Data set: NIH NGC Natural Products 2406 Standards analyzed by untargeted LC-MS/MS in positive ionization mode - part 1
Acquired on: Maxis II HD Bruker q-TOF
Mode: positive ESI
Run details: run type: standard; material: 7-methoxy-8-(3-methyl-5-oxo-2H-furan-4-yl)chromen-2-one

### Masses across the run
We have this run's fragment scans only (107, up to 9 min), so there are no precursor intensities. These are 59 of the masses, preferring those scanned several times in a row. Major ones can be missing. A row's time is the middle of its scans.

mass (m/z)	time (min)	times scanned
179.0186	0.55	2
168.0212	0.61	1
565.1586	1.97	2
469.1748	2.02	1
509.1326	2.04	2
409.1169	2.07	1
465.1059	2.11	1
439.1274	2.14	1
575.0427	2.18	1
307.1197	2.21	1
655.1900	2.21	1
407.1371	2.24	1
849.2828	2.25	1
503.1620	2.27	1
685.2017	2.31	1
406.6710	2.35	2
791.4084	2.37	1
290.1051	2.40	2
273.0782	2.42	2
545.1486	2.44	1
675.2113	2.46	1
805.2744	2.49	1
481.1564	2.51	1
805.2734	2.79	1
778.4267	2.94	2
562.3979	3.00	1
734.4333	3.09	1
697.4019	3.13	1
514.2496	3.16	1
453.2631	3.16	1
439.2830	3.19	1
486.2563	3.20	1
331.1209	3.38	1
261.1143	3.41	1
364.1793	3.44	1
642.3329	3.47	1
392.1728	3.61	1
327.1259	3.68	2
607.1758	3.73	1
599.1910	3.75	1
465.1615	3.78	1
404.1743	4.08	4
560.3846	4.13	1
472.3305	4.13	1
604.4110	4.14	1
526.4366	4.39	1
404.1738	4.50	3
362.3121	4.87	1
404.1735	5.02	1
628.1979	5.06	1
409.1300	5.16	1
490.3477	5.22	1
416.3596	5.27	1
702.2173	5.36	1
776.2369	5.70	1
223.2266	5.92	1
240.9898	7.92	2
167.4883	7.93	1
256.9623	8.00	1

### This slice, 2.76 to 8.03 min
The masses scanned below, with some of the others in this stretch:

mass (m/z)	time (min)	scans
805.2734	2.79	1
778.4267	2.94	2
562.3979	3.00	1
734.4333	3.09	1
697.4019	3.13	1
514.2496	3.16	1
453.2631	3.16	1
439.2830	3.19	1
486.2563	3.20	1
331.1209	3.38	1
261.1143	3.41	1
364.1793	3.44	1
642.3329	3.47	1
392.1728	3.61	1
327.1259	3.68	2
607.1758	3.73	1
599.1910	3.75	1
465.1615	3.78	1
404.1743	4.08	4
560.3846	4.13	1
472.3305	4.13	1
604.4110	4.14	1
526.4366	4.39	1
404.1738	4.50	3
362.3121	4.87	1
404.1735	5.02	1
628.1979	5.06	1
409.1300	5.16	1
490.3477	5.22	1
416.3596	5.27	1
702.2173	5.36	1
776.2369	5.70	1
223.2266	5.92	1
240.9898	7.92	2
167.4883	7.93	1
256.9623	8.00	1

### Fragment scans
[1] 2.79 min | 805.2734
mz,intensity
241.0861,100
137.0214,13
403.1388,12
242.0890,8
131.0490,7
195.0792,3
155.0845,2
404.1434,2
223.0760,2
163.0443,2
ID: Ion formula probably C42H45O16+. Another ion of the same compound would help confirm this.
Assigned peaks:
131.0490 = C9H7O+
241.0861 = C15H13O3+
403.1388 = C21H23O8+

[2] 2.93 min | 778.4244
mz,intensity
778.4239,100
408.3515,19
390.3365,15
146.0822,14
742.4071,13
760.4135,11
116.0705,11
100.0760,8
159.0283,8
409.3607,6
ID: Ion formula probably C37H64NO16+.
Assigned peaks:
100.0760 = C5H10NO+
116.0705 = C5H10NO2+
146.0822 = C6H12NO3+
159.0283 = C6H7O5+
390.3365 = C25H44NO2+
408.3515 = C25H46NO3+
742.4071 = C37H60NO14+
760.4135 = C37H62NO15+
778.4239 = C37H64NO16+ (precursor)
Candidates for C37H63NO16 [M+H]+, with the chance of each:
CCCCC(C)C(OC(=O)CC(CC(=O)O)C(=O)O)C(C)(CC(C)CC(O)CCCCC(O)CC(O)C(C)NC(C)=O)OC(=O)CC(CC(=O)O)C(=O)O 0.39
other 0.61

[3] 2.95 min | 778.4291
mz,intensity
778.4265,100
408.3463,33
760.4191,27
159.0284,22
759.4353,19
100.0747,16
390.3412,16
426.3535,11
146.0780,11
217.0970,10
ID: Ion formula probably C37H64NO16+. A better scan would help confirm this.
Assigned peaks:
100.0747 = C5H10NO+
159.0284 = C6H7O5+
390.3412 = C25H44NO2+
408.3463 = C25H46NO3+
426.3535 = C25H48NO4+
760.4191 = C37H62NO15+
778.4265 = C37H64NO16+ (precursor)
Candidates for C37H63NO16 [M+H]+, with the chance of each:
CCCCC(C)C(OC(=O)CC(CC(=O)O)C(=O)O)C(C)(CC(C)CC(O)CCCCC(O)CC(O)C(C)NC(C)=O)OC(=O)CC(CC(=O)O)C(=O)O 0.25
other 0.75

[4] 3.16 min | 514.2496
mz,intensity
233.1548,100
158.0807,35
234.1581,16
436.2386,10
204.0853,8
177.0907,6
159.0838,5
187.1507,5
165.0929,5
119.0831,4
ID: Ion formula probably C28H36NO8+. A better scan would help confirm this.
Assigned peaks:
158.0807 = C7H12NO3+
165.0929 = C10H13O2+
177.0907 = C11H13O2+
204.0853 = C8H14NO5+
233.1548 = C15H21O2+
Candidates for C28H35NO8 [M+H]+, with the chance of each:
CC1CCC2C(C)(C)C(=O)CCC2(C)C12Cc1c(O)cc3c(c1O2)CN(C(CCC(=O)O)C(=O)O)C3=O 0.20
other 0.80

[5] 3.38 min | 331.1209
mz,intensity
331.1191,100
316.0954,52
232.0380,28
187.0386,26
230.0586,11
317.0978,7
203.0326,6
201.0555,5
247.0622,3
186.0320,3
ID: Ion formula probably C18H19O6+.
Assigned peaks:
187.0386 = C11H7O3+
201.0555 = C12H9O3+
203.0326 = C11H7O4+
247.0622 = C13H11O5+
331.1191 = C18H19O6+ (precursor)
Candidates for C18H18O6 [M+H]+, with the chance of each:
CCC(C)C(=O)OCc1cc(=O)c2c(OC)c3ccoc3cc2o1 0.22
other 0.78

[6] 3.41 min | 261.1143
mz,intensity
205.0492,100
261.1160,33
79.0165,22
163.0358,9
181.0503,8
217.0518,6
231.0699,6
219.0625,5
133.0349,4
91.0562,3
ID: C15H17O4+; most likely C15H16O4 as [M+H]+. No structure assigned.
Assigned peaks:
79.0165 = C5H3O+
181.0503 = C9H9O4+
205.0492 = C11H9O4+
217.0518 = C12H9O4+

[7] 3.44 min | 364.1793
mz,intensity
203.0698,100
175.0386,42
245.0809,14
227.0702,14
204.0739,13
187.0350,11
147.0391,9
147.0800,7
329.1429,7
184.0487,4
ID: C19H26NO6+; most likely C19H22O6 as [M+NH4]+. No structure assigned. Class: Coumarins and derivatives.
Assigned peaks:
147.0800 = C10H11O+
175.0386 = C10H7O3+
203.0698 = C12H11O3+
245.0809 = C14H13O4+
Candidates for C19H22O6 [M+NH4]+, with the chance of each:
CC(C)CC(=O)OC1C(O)c2c(ccc3ccc(=O)oc23)OC1(C)C 0.08
CC(C)CC(=O)OC1c2c(ccc3ccc(=O)oc23)OC(C)(C)C1O 0.04
CCC(C)C(=O)OC1c2c(ccc3ccc(=O)oc23)OC(C)(C)C1O 0.03
other 0.85

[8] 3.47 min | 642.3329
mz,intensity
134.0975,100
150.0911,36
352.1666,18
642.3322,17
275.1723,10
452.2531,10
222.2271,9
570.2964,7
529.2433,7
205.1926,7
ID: C36H44N5O6+; most likely C36H43N5O6 as [M+H]+. No structure assigned.
Assigned peaks:
134.0975 = C9H12N+
150.0911 = C9H12NO+
205.1926 = C10H25N2O2+
570.2964 = C34H40N3O5+
642.3322 = C36H44N5O6+ (precursor)
Candidates for C36H43N5O6 [M+H]+, with the chance of each:
Cycloaspeptide A, CC(C)CC1N=C(O)C(Cc2ccccc2)N(C)C(=O)C(C)N=C(O)c2ccccc2N=C(O)C(Cc2ccc(O)cc2)N(C)C1=O 0.34
other 0.66

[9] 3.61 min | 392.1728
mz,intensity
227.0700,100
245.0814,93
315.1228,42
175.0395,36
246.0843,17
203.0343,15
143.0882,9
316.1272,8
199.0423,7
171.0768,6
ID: C20H26NO7+; most likely C20H22O7 as [M+NH4]+. No structure assigned.
Assigned peaks:
175.0395 = C10H7O3+
203.0343 = C11H7O4+
227.0700 = C14H11O3+
245.0814 = C14H13O4+
315.1228 = C18H19O5+
Candidates for C20H22O7 [M+NH4]+, with the chance of each:
Hyuganin D, CC(=O)OC1C(OC(=O)C(C)C)c2c(ccc3ccc(=O)oc23)OC1(C)C 0.15
CC(=O)OC1c2c(ccc3ccc(=O)oc23)OC(C)(C)C1OC(=O)C(C)C 0.05
other 0.80

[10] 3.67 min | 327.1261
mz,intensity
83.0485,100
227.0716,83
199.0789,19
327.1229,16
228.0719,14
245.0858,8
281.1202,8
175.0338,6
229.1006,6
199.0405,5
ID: Ion formula probably C19H19O5+. A better scan would help confirm this.
Assigned peaks:
83.0485 = C5H7O+
199.0405 = C12H7O3+
227.0716 = C14H11O3+
229.1006 = C18H13+
281.1202 = C18H17O3+
327.1229 = C19H19O5+ (precursor)

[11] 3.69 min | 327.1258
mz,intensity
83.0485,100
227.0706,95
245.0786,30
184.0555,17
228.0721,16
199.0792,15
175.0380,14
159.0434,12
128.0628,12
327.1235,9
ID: Ion formula probably C19H19O5+. A better scan would help confirm this.
Assigned peaks:
83.0485 = C5H7O+
159.0434 = C10H7O2+
175.0380 = C10H7O3+
227.0706 = C14H11O3+
245.0786 = C14H13O4+
327.1235 = C19H19O5+ (precursor)

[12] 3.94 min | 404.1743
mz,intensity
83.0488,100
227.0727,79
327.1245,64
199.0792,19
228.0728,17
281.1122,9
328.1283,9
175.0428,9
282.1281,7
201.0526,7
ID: C21H26NO7+; most likely C21H22O7 as [M+NH4]+. No structure assigned.
Assigned peaks:
83.0488 = C5H7O+
199.0792 = C6H15O7+
201.0526 = C12H9O3+
227.0727 = C14H11O3+
327.1245 = C19H19O5+
Candidates for C21H22O7 [M+NH4]+, with the chance of each:
CC=C(C)C(=O)OC1C(OC(C)=O)c2c(ccc3ccc(=O)oc23)OC1(C)C 0.20
Samidin, CC(=O)OC1c2c(ccc3ccc(=O)oc23)OC(C)(C)C1OC(=O)C=C(C)C 0.14
other 0.66

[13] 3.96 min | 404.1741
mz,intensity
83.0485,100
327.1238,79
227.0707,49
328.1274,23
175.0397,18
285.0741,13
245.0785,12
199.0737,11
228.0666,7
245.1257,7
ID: C21H26NO7+; most likely C21H22O7 as [M+NH4]+. No structure assigned.
Assigned peaks:
83.0485 = C5H7O+
175.0397 = C10H7O3+
199.0737 = C13H11O2+
227.0707 = C14H11O3+
228.0666 = C13H10NO3+
245.0785 = C14H13O4+
285.0741 = C16H13O5+
327.1238 = C19H19O5+
Candidates for C21H22O7 [M+NH4]+, with the chance of each:
CC=C(C)C(=O)OC1C(OC(C)=O)c2c(ccc3ccc(=O)oc23)OC1(C)C 0.20
Samidin, CC(=O)OC1c2c(ccc3ccc(=O)oc23)OC(C)(C)C1OC(=O)C=C(C)C 0.14
other 0.66

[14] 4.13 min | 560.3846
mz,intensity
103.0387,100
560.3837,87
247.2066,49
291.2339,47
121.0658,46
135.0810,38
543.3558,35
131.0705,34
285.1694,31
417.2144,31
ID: Tentatively CCCCCCCCCc1ccc(OCCOCCOCCOCCOCCOCCOCC(=O)O)cc1 or a related isomer (C29H50O9, [M+NH4]+).
Assigned peaks:
103.0387 = C4H7O3+
121.0658 = C8H9O+
131.0705 = C6H11O3+
135.0810 = C9H11O+
247.2066 = C17H27O+
285.1694 = C15H25O5+
291.2339 = C19H31O2+
417.2144 = C20H33O9+
543.3558 = C29H51O9+
560.3837 = C29H54NO9+ (precursor)
Candidates for C29H50O9 [M+NH4]+, with the chance of each:
CCCCCCCCCc1ccc(OCCOCCOCCOCCOCCOCCOCC(=O)O)cc1 0.27
CCC(C)CCC(CC)c1ccc(OCCOCCOCCOCCOCCOCCOCC(=O)O)cc1 0.10
CCCCCCC(C)(C)c1ccc(OCCOCCOCCOCCOCCOCCOCC(=O)O)cc1 (in silico) 0.03
other 0.60

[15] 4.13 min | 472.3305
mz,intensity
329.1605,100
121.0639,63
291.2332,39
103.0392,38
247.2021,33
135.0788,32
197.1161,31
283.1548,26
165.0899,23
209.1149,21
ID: Tentatively CCCCCCCCCc1ccc(OCCOCCOCCOCCOCC(=O)O)cc1 or a related isomer (C25H42O7, [M+NH4]+). A better scan would help confirm this.
Assigned peaks:
103.0392 = C4H7O3+
121.0639 = C8H9O+
135.0788 = C9H11O+
165.0899 = C10H13O2+
197.1161 = C11H17O3+
209.1149 = C12H17O3+
283.1548 = C15H23O5+
291.2332 = C19H31O2+
329.1605 = C16H25O7+
Candidates for C25H42O7 [M+NH4]+, with the chance of each:
CCCCCCCCCc1ccc(OCCOCCOCCOCCOCC(=O)O)cc1 0.17
CCC(C)CCC(CC)c1ccc(OCCOCCOCCOCCOCC(=O)O)cc1 0.08
CCCCCCC(C)(C)c1ccc(OCCOCCOCCOCCOCC(=O)O)cc1 (in silico) 0.04
other 0.71

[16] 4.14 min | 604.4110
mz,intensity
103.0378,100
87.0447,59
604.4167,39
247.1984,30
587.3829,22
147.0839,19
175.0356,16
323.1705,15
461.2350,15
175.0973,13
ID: Ion formula probably C31H58NO10+. A better scan would help confirm this.
Assigned peaks:
87.0447 = C4H7O2+
103.0378 = C4H7O3+
175.0973 = C8H15O4+
323.1705 = C14H27O8+
461.2350 = C22H37O10+
587.3829 = C31H55O10+
Candidates for C31H54O10 [M+NH4]+, with the chance of each:
CCCCCCCCCc1ccc(OCCOCCOCCOCCOCCOCCOCCOCC(=O)O)cc1 0.10
other 0.90

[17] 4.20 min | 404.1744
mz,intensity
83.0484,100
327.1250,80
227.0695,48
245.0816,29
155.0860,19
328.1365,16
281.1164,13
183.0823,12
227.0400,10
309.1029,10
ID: C21H26NO7+; most likely C21H22O7 as [M+NH4]+. No structure assigned.
Assigned peaks:
83.0484 = C5H7O+
155.0860 = C12H11+
183.0823 = C13H11O+
227.0695 = C14H11O3+
245.0816 = C14H13O4+
281.1164 = C18H17O3+
327.1250 = C19H19O5+
328.1365 = C15H22NO7+
Candidates for C21H22O7 [M+NH4]+, with the chance of each:
CC=C(C)C(=O)OC1C(OC(C)=O)c2c(ccc3ccc(=O)oc23)OC1(C)C 0.27
Samidin, CC(=O)OC1c2c(ccc3ccc(=O)oc23)OC(C)(C)C1OC(=O)C=C(C)C 0.24
CC=C(C)C(=O)OC1C(=O)Oc2c(ccc3c2C=CC(C)(C)O3)C1OC(C)=O 0.05
CC=C(C)C(=O)OC1C(=O)Oc2cc3c(cc2C1OC(C)=O)C=CC(C)(C)O3 0.04
other 0.40

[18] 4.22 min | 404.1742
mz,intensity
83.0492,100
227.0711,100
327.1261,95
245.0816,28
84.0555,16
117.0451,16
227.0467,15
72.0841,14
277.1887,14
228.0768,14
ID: [M+NH4]+ of C21H22O7; probably Samidin, CC(=O)OC1c2c(ccc3ccc(=O)oc23)OC(C)(C)C1OC(=O)C=C(C)C or a near isomer.
Assigned peaks:
83.0492 = C5H7O+
227.0711 = C14H11O3+
245.0816 = C14H13O4+
327.1261 = C19H19O5+

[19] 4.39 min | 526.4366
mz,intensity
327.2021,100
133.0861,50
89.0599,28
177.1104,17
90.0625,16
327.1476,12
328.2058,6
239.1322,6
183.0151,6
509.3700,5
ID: C27H60NO8+; most likely C27H56O8 as [M+NH4]+. No structure assigned. Class: Organooxygen compounds.
Assigned peaks:
327.2021 = C14H31O8+
Candidates for C27H56O8 [M+NH4]+, with the chance of each:
CCCCCCCCCCCCCOCCOCCOCCOCCOCCOCCOCCO 0.19
CCCCCCCCCCCC(C)OCCOCCOCCOCCOCCOCCOCCO (in silico) 0.10
other 0.71

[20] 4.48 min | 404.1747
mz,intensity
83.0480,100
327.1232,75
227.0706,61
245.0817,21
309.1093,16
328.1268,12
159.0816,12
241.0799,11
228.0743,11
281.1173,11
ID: Tentatively Samidin, CC(=O)OC1c2c(ccc3ccc(=O)oc23)OC(C)(C)C1OC(=O)C=C(C)C or a related isomer (C21H22O7, [M+NH4]+).
Assigned peaks:
83.0480 = C5H7O+
159.0816 = C11H11O+
227.0706 = C14H11O3+
245.0817 = C14H13O4+
281.1173 = C18H17O3+
309.1093 = C19H17O4+
327.1232 = C19H19O5+

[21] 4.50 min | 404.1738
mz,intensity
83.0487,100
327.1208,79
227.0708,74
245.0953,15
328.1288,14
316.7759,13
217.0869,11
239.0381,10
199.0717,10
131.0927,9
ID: [M+NH4]+ of C21H22O7; probably CC=C(C)C(=O)OC1c2c(ccc3ccc(=O)oc23)OC(C)(C)C1OC(C)=O or a near isomer.
Assigned peaks:
83.0487 = C5H7O+
217.0869 = C13H13O3+
227.0708 = C14H11O3+
245.0953 = C18H13O+
327.1208 = C19H19O5+

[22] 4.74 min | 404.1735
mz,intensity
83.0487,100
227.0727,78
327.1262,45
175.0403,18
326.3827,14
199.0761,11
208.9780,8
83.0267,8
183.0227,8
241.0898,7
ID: Tentatively Samidin, CC(=O)OC1c2c(ccc3ccc(=O)oc23)OC(C)(C)C1OC(=O)C=C(C)C or a related isomer (C21H22O7, [M+NH4]+). Class: Coumarins and derivatives.
Assigned peaks:
83.0487 = C5H7O+
175.0403 = C10H7O3+
199.0761 = C13H11O2+
227.0727 = C14H11O3+
327.1262 = C19H19O5+

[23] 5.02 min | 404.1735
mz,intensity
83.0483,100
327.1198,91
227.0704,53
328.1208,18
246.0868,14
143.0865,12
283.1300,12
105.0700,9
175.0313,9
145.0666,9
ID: C21H26NO7+; most likely C21H22O7 as [M+NH4]+. No structure assigned.
Assigned peaks:
83.0483 = C5H7O+
105.0700 = C8H9+
143.0865 = C11H11+
145.0666 = C10H9O+
227.0704 = C14H11O3+
283.1300 = C18H19O3+
327.1198 = C19H19O5+

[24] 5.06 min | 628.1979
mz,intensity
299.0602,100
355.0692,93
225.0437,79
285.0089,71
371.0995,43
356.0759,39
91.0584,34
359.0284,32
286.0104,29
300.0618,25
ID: Reads as siloxane background ion.

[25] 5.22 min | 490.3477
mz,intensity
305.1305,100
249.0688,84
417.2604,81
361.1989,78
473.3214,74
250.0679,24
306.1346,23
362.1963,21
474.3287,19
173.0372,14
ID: Ion formula probably C29H49NO3P+.
Assigned peaks:
305.1305 = C17H22O3P+
417.2604 = C25H38O3P+
473.3214 = C29H46O3P+
Candidates for C29H45O3P [M+NH4]+, with the chance of each:
CC(C)(C)c1ccc(OP(C)(=O)Oc2ccc(C(C)(C)C)cc2C(C)(C)C)c(C(C)(C)C)c1 0.28
bis(2,4-ditert-butylphenyl) methyl phosphite, COP(Oc1ccc(C(C)(C)C)cc1C(C)(C)C)Oc1ccc(C(C)(C)C)cc1C(C)(C)C 0.14
Cc1cc(C(C)(C)C)c(OP(O)Oc2ccc(C(C)(C)C)cc2C(C)(C)C)c(C(C)(C)C)c1 0.05
other 0.53

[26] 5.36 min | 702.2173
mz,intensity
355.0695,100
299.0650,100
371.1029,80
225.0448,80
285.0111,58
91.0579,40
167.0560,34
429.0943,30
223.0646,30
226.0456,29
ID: Reads as siloxane background ion.

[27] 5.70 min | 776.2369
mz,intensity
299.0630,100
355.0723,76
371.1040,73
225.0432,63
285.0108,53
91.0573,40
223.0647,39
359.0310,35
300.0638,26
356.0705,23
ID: Reads as siloxane background ion. A better scan would help confirm this.

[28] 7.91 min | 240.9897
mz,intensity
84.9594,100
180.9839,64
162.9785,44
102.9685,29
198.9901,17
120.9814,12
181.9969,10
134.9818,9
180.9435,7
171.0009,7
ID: Reads as inorganic or metal-containing ion.

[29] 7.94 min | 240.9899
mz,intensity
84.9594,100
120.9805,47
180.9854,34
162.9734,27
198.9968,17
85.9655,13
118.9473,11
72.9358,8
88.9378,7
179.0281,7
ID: Reads as inorganic or metal-containing ion.

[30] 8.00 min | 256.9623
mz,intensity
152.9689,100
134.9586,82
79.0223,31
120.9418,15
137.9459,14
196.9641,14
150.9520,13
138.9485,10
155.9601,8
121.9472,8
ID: Reads as inorganic or metal-containing ion.

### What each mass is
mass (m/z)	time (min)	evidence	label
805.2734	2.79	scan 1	tentatively C42H45O16+
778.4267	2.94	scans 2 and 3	tentatively C37H64NO16+
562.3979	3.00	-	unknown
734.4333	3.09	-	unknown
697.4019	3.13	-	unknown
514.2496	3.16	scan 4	tentatively C28H36NO8+
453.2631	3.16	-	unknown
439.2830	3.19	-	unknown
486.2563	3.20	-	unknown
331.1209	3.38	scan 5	tentatively C18H19O6+
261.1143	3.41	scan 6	probably C15H16O4 [M+H]+
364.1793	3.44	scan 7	probably C19H22O6 [M+NH4]+
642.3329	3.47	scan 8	probably C36H43N5O6 [M+H]+
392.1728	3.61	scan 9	probably C20H22O7 [M+NH4]+
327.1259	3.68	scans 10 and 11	tentatively C19H19O5+
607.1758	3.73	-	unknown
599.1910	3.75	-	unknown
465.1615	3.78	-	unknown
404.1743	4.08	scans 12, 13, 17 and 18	likely Samidin or an isomer, C21H22O7 [M+NH4]+
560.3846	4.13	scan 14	tentatively CCCCCCCCCc1ccc(OCCOCCOCCOCCOCCOCCOCC(=O)O)cc1 or an isomer, C29H50O9 [M+NH4]+, usually a lab contaminant
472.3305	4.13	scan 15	tentatively CCCCCCCCCc1ccc(OCCOCCOCCOCCOCC(=O)O)cc1 or an isomer, C25H42O7 [M+NH4]+, usually a lab contaminant
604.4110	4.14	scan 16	tentatively C31H58NO10+
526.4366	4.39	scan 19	probably C27H56O8 [M+NH4]+
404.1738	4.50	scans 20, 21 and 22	likely CC=C(C)C(=O)OC1c2c(ccc3ccc(=O)oc23)OC(C)(C)C1OC(C)=O or an isomer, C21H22O7 [M+NH4]+
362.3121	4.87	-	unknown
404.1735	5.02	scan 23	probably C21H22O7 [M+NH4]+
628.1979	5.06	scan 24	probably a siloxane background ion
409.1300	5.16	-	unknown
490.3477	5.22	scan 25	tentatively C29H49NO3P+
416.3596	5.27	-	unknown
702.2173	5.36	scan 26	probably a siloxane background ion
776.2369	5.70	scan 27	probably a siloxane background ion
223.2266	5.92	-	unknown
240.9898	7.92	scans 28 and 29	probably an inorganic or metal-containing ion
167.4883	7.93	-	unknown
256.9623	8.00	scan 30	probably an inorganic or metal-containing ion